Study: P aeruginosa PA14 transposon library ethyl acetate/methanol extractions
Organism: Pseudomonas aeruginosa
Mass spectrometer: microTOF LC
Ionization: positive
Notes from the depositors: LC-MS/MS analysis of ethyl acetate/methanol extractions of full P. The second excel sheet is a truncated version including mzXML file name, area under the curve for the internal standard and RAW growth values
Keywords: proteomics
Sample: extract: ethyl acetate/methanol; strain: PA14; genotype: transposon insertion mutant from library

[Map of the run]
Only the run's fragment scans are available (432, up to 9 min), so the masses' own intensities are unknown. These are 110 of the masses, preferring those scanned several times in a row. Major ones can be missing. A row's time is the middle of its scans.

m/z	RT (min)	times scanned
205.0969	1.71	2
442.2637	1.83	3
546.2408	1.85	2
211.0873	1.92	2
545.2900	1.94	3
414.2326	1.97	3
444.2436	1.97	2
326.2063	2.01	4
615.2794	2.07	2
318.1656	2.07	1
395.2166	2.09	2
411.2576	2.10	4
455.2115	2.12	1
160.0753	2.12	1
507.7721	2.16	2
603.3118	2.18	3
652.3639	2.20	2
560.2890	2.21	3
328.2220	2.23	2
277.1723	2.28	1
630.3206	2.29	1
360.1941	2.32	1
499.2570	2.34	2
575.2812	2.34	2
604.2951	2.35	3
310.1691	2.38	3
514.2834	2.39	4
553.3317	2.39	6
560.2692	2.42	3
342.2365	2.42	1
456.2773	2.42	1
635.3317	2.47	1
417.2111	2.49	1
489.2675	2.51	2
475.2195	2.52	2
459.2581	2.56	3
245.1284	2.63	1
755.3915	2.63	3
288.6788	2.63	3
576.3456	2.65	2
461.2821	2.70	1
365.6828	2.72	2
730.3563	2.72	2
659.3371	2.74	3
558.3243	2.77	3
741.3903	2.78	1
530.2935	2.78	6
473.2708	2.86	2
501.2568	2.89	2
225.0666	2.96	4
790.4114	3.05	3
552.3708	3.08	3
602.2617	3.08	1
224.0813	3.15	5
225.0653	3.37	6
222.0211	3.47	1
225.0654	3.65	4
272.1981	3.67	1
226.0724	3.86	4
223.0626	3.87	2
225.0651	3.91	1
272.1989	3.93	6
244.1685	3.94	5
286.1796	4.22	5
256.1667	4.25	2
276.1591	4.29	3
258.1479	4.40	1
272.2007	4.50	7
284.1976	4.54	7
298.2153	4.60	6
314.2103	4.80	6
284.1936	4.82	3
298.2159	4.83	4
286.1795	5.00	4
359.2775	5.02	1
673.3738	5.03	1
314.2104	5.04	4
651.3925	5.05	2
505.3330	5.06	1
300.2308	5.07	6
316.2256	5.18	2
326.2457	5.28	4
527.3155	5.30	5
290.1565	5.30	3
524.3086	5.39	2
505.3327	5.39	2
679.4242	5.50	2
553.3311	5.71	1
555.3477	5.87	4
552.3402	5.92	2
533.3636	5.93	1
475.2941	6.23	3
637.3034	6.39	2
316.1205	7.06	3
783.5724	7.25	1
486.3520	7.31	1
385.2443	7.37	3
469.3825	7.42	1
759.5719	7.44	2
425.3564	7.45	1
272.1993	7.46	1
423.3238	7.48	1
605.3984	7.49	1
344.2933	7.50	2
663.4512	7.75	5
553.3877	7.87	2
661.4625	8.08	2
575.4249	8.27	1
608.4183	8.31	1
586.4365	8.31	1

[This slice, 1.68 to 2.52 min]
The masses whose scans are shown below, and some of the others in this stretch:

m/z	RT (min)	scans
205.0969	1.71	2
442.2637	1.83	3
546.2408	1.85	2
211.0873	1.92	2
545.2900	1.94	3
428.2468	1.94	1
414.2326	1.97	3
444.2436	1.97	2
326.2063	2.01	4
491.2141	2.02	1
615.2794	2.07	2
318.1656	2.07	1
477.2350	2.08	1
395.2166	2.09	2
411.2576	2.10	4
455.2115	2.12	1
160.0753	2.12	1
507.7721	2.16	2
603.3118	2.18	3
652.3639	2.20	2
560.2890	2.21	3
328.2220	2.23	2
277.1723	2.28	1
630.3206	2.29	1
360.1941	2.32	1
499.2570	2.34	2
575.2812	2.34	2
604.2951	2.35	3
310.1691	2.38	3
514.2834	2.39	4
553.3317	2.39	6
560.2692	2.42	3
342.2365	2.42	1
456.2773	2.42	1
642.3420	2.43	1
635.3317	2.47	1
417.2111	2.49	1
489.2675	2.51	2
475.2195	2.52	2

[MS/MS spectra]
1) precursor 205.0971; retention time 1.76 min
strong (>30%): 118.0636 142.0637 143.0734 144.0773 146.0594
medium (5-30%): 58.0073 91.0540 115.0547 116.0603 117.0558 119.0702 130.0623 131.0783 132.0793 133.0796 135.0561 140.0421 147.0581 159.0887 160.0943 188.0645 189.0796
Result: Likely Tryptophan, NC(Cc1c[nH]c2ccccc12)C(=O)O (C11H12N2O2, [M+H]+). Likely class: Indoles and derivatives.
Peaks: 146.0594 C9H8NO+ loss of C2H5NO; 142.0637 C10H8N+ loss of CH5NO2; 135.0561 C7H7N2O+ loss of C4H6O; 132.0793 C9H10N+ (piece *Cc1c[nH]c2ccccc12); 118.0636 C8H8N+ (piece *c1c[nH]c2ccccc12); 115.0547 C9H7+ loss of C2H6N2O2; 91.0540 C7H7+
Structure candidates for C11H12N2O2 [M+H]+, most likely first: Tryptophan, NC(Cc1c[nH]c2ccccc12)C(=O)O, p=70%; something else, p=30%

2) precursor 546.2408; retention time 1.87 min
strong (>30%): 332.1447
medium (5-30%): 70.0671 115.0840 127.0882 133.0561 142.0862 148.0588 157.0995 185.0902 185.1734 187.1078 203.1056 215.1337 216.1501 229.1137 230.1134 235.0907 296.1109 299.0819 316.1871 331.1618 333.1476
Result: Likely formula C22H35N5O11 ([M+H]+, ion C22H36N5O11+). This scan alone may not settle the call.
Peaks: 235.0907 C8H15N2O6+; 230.1134 C9H16N3O4+; 229.1137 C5H17N4O6+; 216.1501 C13H18N3+; 203.1056 C13H15O2+; 187.1078 C8H15N2O3+; 157.0995 C12H13+; 142.0862 C7H12NO2+; 127.0882 C6H11N2O+
Structure candidates for C22H35N5O11 [M+H]+, most likely first: CC(C)C(NC(=O)C(N)CC(=O)O)C(=O)N1CCCC1C(=O)NC(CO)C(=O)NC(CCC(=O)O)C(=O)O (in silico), p=17%; something else, p=83%

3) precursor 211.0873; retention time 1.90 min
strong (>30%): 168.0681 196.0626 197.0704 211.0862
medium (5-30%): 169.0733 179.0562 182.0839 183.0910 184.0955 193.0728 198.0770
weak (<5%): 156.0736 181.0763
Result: Likely Pyocyanin, C[n+]1c2ccccc2nc2c([O-])cccc21 (C13H10N2O, [M+H]+). Likely class: Diazanaphthalenes.
Peaks: 211.0862 precursor; 197.0704 C12H9N2O+ loss of CH2; 183.0910 C12H11N2+ loss of CO; 181.0763 C12H9N2+ loss of CH2O
Structure candidates for C13H10N2O [M+H]+, most likely first: Pyocyanin, C[n+]1c2ccccc2nc2c([O-])cccc21, p=87%; something else, p=13%

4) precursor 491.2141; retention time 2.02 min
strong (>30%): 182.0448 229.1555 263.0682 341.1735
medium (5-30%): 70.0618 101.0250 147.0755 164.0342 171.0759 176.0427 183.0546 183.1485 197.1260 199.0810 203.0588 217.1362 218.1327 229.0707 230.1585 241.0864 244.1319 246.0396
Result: Likely formula C20H34N4O8S ([M+H]+, ion C20H35N4O8S+). This scan alone may not settle the call.
Peaks: 229.1555 C11H21N2O3+; 218.1327 C9H20N3OS+; 217.1362 C10H21N2OS+; 197.1260 C5H17N4O4+; 183.1485 C10H19N2O+; 182.0448 C8H8NO4+; 171.0759 C7H11N2O3+; 164.0342 C8H6NO3+; 147.0755 C5H11N2O3+; 101.0250 C4H5O3+

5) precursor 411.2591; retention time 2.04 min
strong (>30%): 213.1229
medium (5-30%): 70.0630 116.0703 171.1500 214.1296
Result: [M+H]+ of C20H34N4O5; probably CC(C)C(N)C(=O)NC(C(=O)N1CCCC1C(=O)N1CCCC1C(=O)O)C(C)C or a near isomer.
Peaks: 213.1229 C10H17N2O3+; 171.1500 C9H19N2O+; 116.0703 C5H10NO2+

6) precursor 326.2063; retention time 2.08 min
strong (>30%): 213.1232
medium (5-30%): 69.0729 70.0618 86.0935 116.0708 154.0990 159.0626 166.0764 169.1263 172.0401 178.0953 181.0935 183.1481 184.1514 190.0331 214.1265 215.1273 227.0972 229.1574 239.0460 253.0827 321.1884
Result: Best ion formula, uncertain: C16H28N3O4+.
Peaks: 213.1232 C10H17N2O3+; 183.1481 C10H19N2O+; 172.0401 C10H6NO2+; 116.0708 C5H10NO2+
Structure candidates for C16H27N3O4 [M+H]+, most likely first: Ile-Pro-Pro, CCC(C)C(N)C(=O)N1CCCC1C(=O)N1CCCC1C(=O)O, p=39%; Leu-Pro-Pro, CC(C)CC(N)C(=O)N1CCCC1C(=O)N1CCCC1C(=O)O, p=10%; something else, p=51%

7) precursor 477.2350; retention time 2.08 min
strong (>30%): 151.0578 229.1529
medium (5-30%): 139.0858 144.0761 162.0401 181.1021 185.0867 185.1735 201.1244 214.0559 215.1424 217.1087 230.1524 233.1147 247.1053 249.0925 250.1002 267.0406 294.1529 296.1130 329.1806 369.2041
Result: Best ion formula, uncertain: C20H37N4O7S+. This scan alone may not settle the call.
Peaks: 267.0406 C6H11N4O6S+; 229.1529 C11H21N2O3+; 215.1424 C15H19O+; 201.1244 C9H17N2O3+; 162.0401 C5H8NO5+; 151.0578 C9H11S+; 144.0761 C5H10N3O2+; 139.0858 C7H11N2O+

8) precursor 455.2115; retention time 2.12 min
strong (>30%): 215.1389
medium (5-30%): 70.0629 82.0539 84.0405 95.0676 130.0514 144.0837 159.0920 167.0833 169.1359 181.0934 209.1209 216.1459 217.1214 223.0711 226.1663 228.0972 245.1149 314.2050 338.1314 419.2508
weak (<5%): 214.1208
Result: Likely formula C20H30N4O8 ([M+H]+, ion C20H31N4O8+). This scan alone may not settle the call.
Peaks: 338.1314 C15H20N3O6+; 314.2050 C15H28N3O4+; 228.0972 C9H14N3O4+; 223.0711 C10H11N2O4+; 217.1214 C14H17O2+; 215.1389 C10H19N2O3+; 181.0934 C4H13N4O4+; 167.0833 C8H11N2O2+; 159.0920 C10H11N2+; 130.0514 C5H8NO3+
Structure candidates for C20H30N4O8 [M+H]+, most likely first: CC(C)C(NC(=O)C1CCCN1C(=O)C(CCC(=O)O)NC(=O)C1CCC(=O)N1)C(=O)O (in silico), p=16%; something else, p=84%

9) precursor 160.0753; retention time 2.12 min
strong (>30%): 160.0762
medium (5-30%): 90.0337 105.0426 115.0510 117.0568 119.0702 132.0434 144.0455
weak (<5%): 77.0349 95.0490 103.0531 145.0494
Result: Likely formula C10H9NO ([M+H]+, ion C10H10NO+). This scan alone may not settle the call.
Peaks: 160.0762 precursor; 144.0455 C9H6NO+ loss of CH4; 132.0434 C8H6NO+ loss of C2H4; 103.0531 C8H7+ loss of C2H3NO; 95.0490 C6H7O+ loss of C4H3N; 90.0337 C6H4N+ loss of C4H6O
Structure candidates for C10H9NO [M+H]+, most likely first: Hydroxymethylquinoline, Cc1cc(O)c2ccccc2n1, p=25%; something else, p=75%

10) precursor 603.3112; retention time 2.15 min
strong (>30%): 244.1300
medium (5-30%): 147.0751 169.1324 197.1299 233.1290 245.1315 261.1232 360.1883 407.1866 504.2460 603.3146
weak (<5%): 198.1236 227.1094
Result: [M+H]+ of C29H42N6O8; probably CC(C)C(N)C(=O)N1CCCC1C(=O)NC(Cc1ccc(O)cc1)C(=O)N1CCCC1C(=O)NC(CCC(N)=O)C(=O)O or a near isomer. Likely class: Polypeptides.
Peaks: 603.3146 precursor; 504.2460 C24H34N5O7+ loss of C5H9NO; 261.1232 C14H17N2O3+; 244.1300 C10H18N3O4+; 233.1290 C13H17N2O2+; 198.1236 C9H16N3O2+; 197.1299 C10H17N2O2+; 169.1324 C9H17N2O+

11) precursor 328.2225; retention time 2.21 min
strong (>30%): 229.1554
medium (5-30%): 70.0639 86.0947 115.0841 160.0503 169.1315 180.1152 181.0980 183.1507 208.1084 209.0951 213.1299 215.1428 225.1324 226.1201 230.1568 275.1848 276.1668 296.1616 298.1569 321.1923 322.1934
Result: Best ion formula, uncertain: C16H30N3O4+.
Peaks: 229.1554 C11H21N2O3+ loss of C5H9NO; 226.1201 C10H16N3O3+; 215.1428 C15H19O+; 213.1299 C15H17O+; 183.1507 C10H19N2O+; 181.0980 C9H13N2O2+; 169.1315 C9H17N2O+; 160.0503 C8H6N3O+; 86.0947 C5H12N+; 70.0639 C4H8N+
Structure candidates for C16H29N3O4 [M+H]+, most likely first: Diprotin B, CC(C)CC(NC(=O)C1CCCN1C(=O)C(N)C(C)C)C(=O)O, p=22%; CCC(C)C(NC(=O)C1CCCN1C(=O)C(N)C(C)C)C(=O)O, p=9%; something else, p=69%

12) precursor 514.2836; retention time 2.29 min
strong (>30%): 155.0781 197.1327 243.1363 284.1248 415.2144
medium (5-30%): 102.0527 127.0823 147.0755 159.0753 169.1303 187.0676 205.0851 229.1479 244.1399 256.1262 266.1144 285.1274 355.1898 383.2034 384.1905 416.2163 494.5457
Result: Likely formula C23H39N5O8 ([M+H]+, ion C23H40N5O8+). This scan alone may not settle the call.
Peaks: 415.2144 C18H31N4O7+ loss of C5H9NO; 284.1248 C12H18N3O5+; 244.1399 C9H18N5O3+; 205.0851 C12H13O3+; 197.1327 C15H17+; 159.0753 C6H11N2O3+; 147.0755 C5H11N2O3+

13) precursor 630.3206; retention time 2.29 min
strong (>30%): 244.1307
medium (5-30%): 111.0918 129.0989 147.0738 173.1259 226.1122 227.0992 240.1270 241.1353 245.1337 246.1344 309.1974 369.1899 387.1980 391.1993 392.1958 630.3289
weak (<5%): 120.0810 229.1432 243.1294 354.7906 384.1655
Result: Likely formula C30H43N7O8 ([M+H]+, ion C30H44N7O8+). This scan alone may not settle the call.
Peaks: 630.3289 precursor; 309.1974 C20H25N2O+; 243.1294 C6H19N4O6+; 241.1353 C15H17N2O+; 240.1270 C13H14N5+; 227.0992 C5H15N4O6+; 226.1122 C5H16N5O5+; 120.0810 C8H10N+; 111.0918 C6H11N2+
Structure candidates for C30H43N7O8 [M+H]+, most likely first: NCCCCC(NC(=O)C1CCC(=O)N1)C(=O)NC(Cc1ccccc1)C(=O)N1CCCC1C(=O)NC(CCC(N)=O)C(=O)O (in silico), p=16%; something else, p=84%

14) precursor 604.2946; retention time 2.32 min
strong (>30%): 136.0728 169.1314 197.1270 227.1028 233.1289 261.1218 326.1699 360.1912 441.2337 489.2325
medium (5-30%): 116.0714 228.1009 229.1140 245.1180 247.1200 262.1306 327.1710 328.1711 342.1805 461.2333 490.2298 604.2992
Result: [M+H]+ of C29H41N5O9; probably beta-casochemotide-1, CC(C)C(NC(=O)C1CCCN1C(=O)C(N)Cc1ccc(O)cc1)C(=O)NC(CCC(=O)O)C(=O)N1CCCC1C(=O)O or a near isomer. Likely class: Polypeptides.
Peaks: 604.2992 precursor; 489.2325 C24H33N4O7+; 461.2333 C24H33N2O7+; 245.1180 C15H17O3+; 233.1289 C13H17N2O2+; 229.1140 C5H17N4O6+; 228.1009 C14H14NO2+; 227.1028 C10H15N2O4+; 116.0714 C5H10NO2+

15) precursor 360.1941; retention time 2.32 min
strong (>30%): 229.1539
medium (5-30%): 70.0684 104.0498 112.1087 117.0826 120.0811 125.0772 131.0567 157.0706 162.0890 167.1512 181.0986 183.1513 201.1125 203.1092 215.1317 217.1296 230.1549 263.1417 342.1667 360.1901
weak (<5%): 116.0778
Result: Best ion formula, uncertain: C16H30N3O4S+. This scan alone may not settle the call.
Peaks: 229.1539 C11H21N2O3+; 203.1092 C10H19O2S+; 201.1125 C10H17O4+; 183.1513 C10H19N2O+; 120.0811 C8H10N+; 104.0498 C7H6N+
Structure candidates for C16H29N3O4S [M+H]+, most likely first: Met-Pro-Ile, CCC(C)C(NC(=O)C1CCCN1C(=O)C(N)CCSC)C(=O)O, p=21%; Met-Pro-Leu, CSCCC(N)C(=O)N1CCCC1C(=O)NC(CC(C)C)C(=O)O, p=6%; something else, p=73%

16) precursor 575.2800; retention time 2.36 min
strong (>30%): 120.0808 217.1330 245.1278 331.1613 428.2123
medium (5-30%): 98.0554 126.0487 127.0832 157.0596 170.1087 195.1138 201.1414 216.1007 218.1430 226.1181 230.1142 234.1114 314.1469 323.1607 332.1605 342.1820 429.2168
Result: [M+H]+ of C27H38N6O8; probably NC(=O)CCC(NC(=O)C1CCCN1C(=O)C1CCCN1C(=O)C(N)Cc1ccccc1)C(=O)NC(CO)C(=O)O or a near isomer.
Peaks: 245.1278 C14H17N2O2+; 234.1114 C13H16NO3+; 230.1142 C9H16N3O4+; 226.1181 C10H16N3O3+; 217.1330 C13H17N2O+; 216.1007 C13H14NO2+; 195.1138 C10H15N2O2+; 157.0596 C6H9N2O3+; 120.0808 C8H10N+

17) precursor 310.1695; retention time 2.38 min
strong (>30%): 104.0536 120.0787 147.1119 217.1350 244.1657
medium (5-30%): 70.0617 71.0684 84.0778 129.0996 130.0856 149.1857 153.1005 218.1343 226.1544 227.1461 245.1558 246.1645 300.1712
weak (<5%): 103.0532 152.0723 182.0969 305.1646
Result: Best ion formula, uncertain: C19H21FN3+. This scan alone may not settle the call. Some main peaks are unassigned, so the spectrum may be mixed.

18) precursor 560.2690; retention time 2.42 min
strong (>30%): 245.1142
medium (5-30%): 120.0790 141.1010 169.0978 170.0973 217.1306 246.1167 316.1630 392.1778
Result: [M+H]+ of C27H37N5O8; probably CC(N)C(=O)N1CCCC1C(=O)NC(Cc1ccccc1)C(=O)N1CCCC1C(=O)NC(CCC(=O)O)C(=O)O or a near isomer.
Peaks: 245.1142 C10H17N2O5+; 217.1306 C8H17N4O3+; 170.0973 C12H12N+; 169.0978 C8H13N2O2+; 120.0790 C8H10N+

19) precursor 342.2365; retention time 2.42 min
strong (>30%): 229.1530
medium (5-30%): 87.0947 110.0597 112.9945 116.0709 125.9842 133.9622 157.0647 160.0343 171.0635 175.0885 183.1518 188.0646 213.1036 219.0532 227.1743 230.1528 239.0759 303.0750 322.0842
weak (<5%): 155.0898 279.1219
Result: Ion formula C17H32N3O4+; adduct and structure open. This scan alone may not settle the call.
Peaks: 230.1528 C15H20NO+; 229.1530 C11H21N2O3+; 227.1743 C12H23N2O2+; 188.0646 C6H10N3O4+; 175.0885 C10H11N2O+; 160.0343 C4H6N3O4+; 157.0647 C11H9O+; 116.0709 C5H10NO2+; 110.0597 C6H8NO+
Structure candidates for C17H31N3O4 [M+H]+, most likely first: diprotin A, CCC(C)C(N)C(=O)N1CCCC1C(=O)NC(C(=O)O)C(C)CC, p=16%; CCC(C)C(N)C(=O)N1CCC(C(=O)NC(C(=O)O)C(C)C)CC1, p=5%; CC(C)CC(N)C(=O)N1CCC(C(=O)NC(C(=O)O)C(C)C)CC1, p=3%; something else, p=76%

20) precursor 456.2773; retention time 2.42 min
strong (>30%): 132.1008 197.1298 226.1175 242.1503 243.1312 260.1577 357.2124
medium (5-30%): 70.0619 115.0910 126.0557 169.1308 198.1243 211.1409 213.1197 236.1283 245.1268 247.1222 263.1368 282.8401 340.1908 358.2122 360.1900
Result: Likely formula C21H37N5O6 ([M+H]+, ion C21H38N5O6+).
Peaks: 357.2124 C16H29N4O5+ loss of C5H9NO; 260.1577 C11H22N3O4+; 247.1222 C17H15N2+; 242.1503 C11H20N3O3+; 236.1283 C13H18NO3+; 226.1175 C10H16N3O3+; 213.1197 C5H17N4O5+; 211.1409 C6H19N4O4+; 198.1243 C9H16N3O2+; 197.1298 C10H17N2O2+; 132.1008 C6H14NO2+; 126.0557 C6H8NO2+
Structure candidates for C21H37N5O6 [M+H]+, most likely first: CC(C)CC(NC(=O)C(CCC(N)=O)NC(=O)C1CCCN1C(=O)C(N)C(C)C)C(=O)O (in silico), p=7%; CCC(C)C(NC(=O)C(CCC(N)=O)NC(=O)C1CCCN1C(=O)C(N)C(C)C)C(=O)O (in silico), p=4%; something else, p=89%

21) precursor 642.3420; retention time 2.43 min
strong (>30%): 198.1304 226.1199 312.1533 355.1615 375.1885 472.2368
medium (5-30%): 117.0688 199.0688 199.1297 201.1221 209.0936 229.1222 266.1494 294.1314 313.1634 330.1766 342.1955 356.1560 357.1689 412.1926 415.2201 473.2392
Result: Best ion formula, uncertain: C28H48N7O10+. This scan alone may not settle the call.
Peaks: 266.1494 C13H20N3O3+; 201.1221 C9H17N2O3+; 199.1297 C7H15N6O+; 117.0688 C9H9+

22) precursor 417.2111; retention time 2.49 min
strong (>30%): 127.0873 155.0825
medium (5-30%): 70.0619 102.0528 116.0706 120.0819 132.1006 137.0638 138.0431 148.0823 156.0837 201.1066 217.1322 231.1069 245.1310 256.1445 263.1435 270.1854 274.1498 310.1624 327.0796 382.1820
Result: Best ion formula, uncertain: C21H29N4O5+. This scan alone may not settle the call.
Peaks: 310.1624 C16H24NO5+; 270.1854 C18H24NO+; 263.1435 C19H19O+; 256.1445 C15H18N3O+; 231.1069 C8H15N4O4+; 217.1322 C13H17N2O+; 155.0825 C7H11N2O2+; 127.0873 C6H11N2O+; 120.0819 C8H10N+; 116.0706 C5H10NO2+
Structure candidates for C21H28N4O5 [M+H]+, most likely first: NC(Cc1ccccc1)C(=O)N1CCCC1C(=O)NCC(=O)N1CCCC1C(=O)O, p=20%; NCC(=O)N1CCCC1C(=O)NC(Cc1ccccc1)C(=O)N1CCCC1C(=O)O (in silico), p=4%; something else, p=76%

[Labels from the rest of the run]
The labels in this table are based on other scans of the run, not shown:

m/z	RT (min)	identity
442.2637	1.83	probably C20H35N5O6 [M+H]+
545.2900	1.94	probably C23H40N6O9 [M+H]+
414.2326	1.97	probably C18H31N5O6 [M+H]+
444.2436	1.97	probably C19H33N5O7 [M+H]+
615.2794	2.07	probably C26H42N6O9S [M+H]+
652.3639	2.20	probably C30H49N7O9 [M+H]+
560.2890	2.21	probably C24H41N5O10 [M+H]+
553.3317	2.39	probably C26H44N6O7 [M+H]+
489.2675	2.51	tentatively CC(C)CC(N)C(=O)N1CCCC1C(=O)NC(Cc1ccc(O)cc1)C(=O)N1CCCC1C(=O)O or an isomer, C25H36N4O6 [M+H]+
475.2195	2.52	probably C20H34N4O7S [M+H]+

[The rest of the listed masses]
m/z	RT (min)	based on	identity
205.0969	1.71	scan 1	likely Tryptophan, C11H12N2O2 [M+H]+
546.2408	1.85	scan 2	probably C22H35N5O11 [M+H]+
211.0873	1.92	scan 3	likely Pyocyanin, C13H10N2O [M+H]+
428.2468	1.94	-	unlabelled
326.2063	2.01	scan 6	tentatively C16H28N3O4+
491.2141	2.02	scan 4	probably C20H34N4O8S [M+H]+
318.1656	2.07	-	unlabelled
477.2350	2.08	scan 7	tentatively C20H37N4O7S+
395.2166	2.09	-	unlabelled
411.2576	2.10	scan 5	likely CC(C)C(N)C(=O)NC(C(=O)N1CCCC1C(=O)N1CCCC1C(=O)O)C(C)C or an isomer, C20H34N4O5 [M+H]+
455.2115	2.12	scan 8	probably C20H30N4O8 [M+H]+
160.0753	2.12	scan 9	probably C10H9NO [M+H]+
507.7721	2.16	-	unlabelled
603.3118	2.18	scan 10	likely CC(C)C(N)C(=O)N1CCCC1C(=O)NC(Cc1ccc(O)cc1)C(=O)N1CCCC1C(=O)NC(CCC(N)=O)C(=O)O or an isomer, C29H42N6O8 [M+H]+
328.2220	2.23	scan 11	tentatively C16H30N3O4+
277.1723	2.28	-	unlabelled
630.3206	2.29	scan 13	probably C30H43N7O8 [M+H]+
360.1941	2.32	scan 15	tentatively C16H30N3O4S+
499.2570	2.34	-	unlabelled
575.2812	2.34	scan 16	likely NC(=O)CCC(NC(=O)C1CCCN1C(=O)C1CCCN1C(=O)C(N)Cc1ccccc1)C(=O)NC(CO)C(=O)O or an isomer, C27H38N6O8 [M+H]+
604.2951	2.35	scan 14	likely beta-casochemotide-1 or an isomer, C29H41N5O9 [M+H]+
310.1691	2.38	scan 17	tentatively C19H21FN3+ (the spectrum may be mixed)
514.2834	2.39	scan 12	probably C23H39N5O8 [M+H]+
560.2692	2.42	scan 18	likely CC(N)C(=O)N1CCCC1C(=O)NC(Cc1ccccc1)C(=O)N1CCCC1C(=O)NC(CCC(=O)O)C(=O)O or an isomer, C27H37N5O8 [M+H]+
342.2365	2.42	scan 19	probably C17H32N3O4+
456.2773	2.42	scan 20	probably C21H37N5O6 [M+H]+
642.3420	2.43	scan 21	tentatively C28H48N7O10+
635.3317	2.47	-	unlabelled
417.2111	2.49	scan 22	tentatively C21H29N4O5+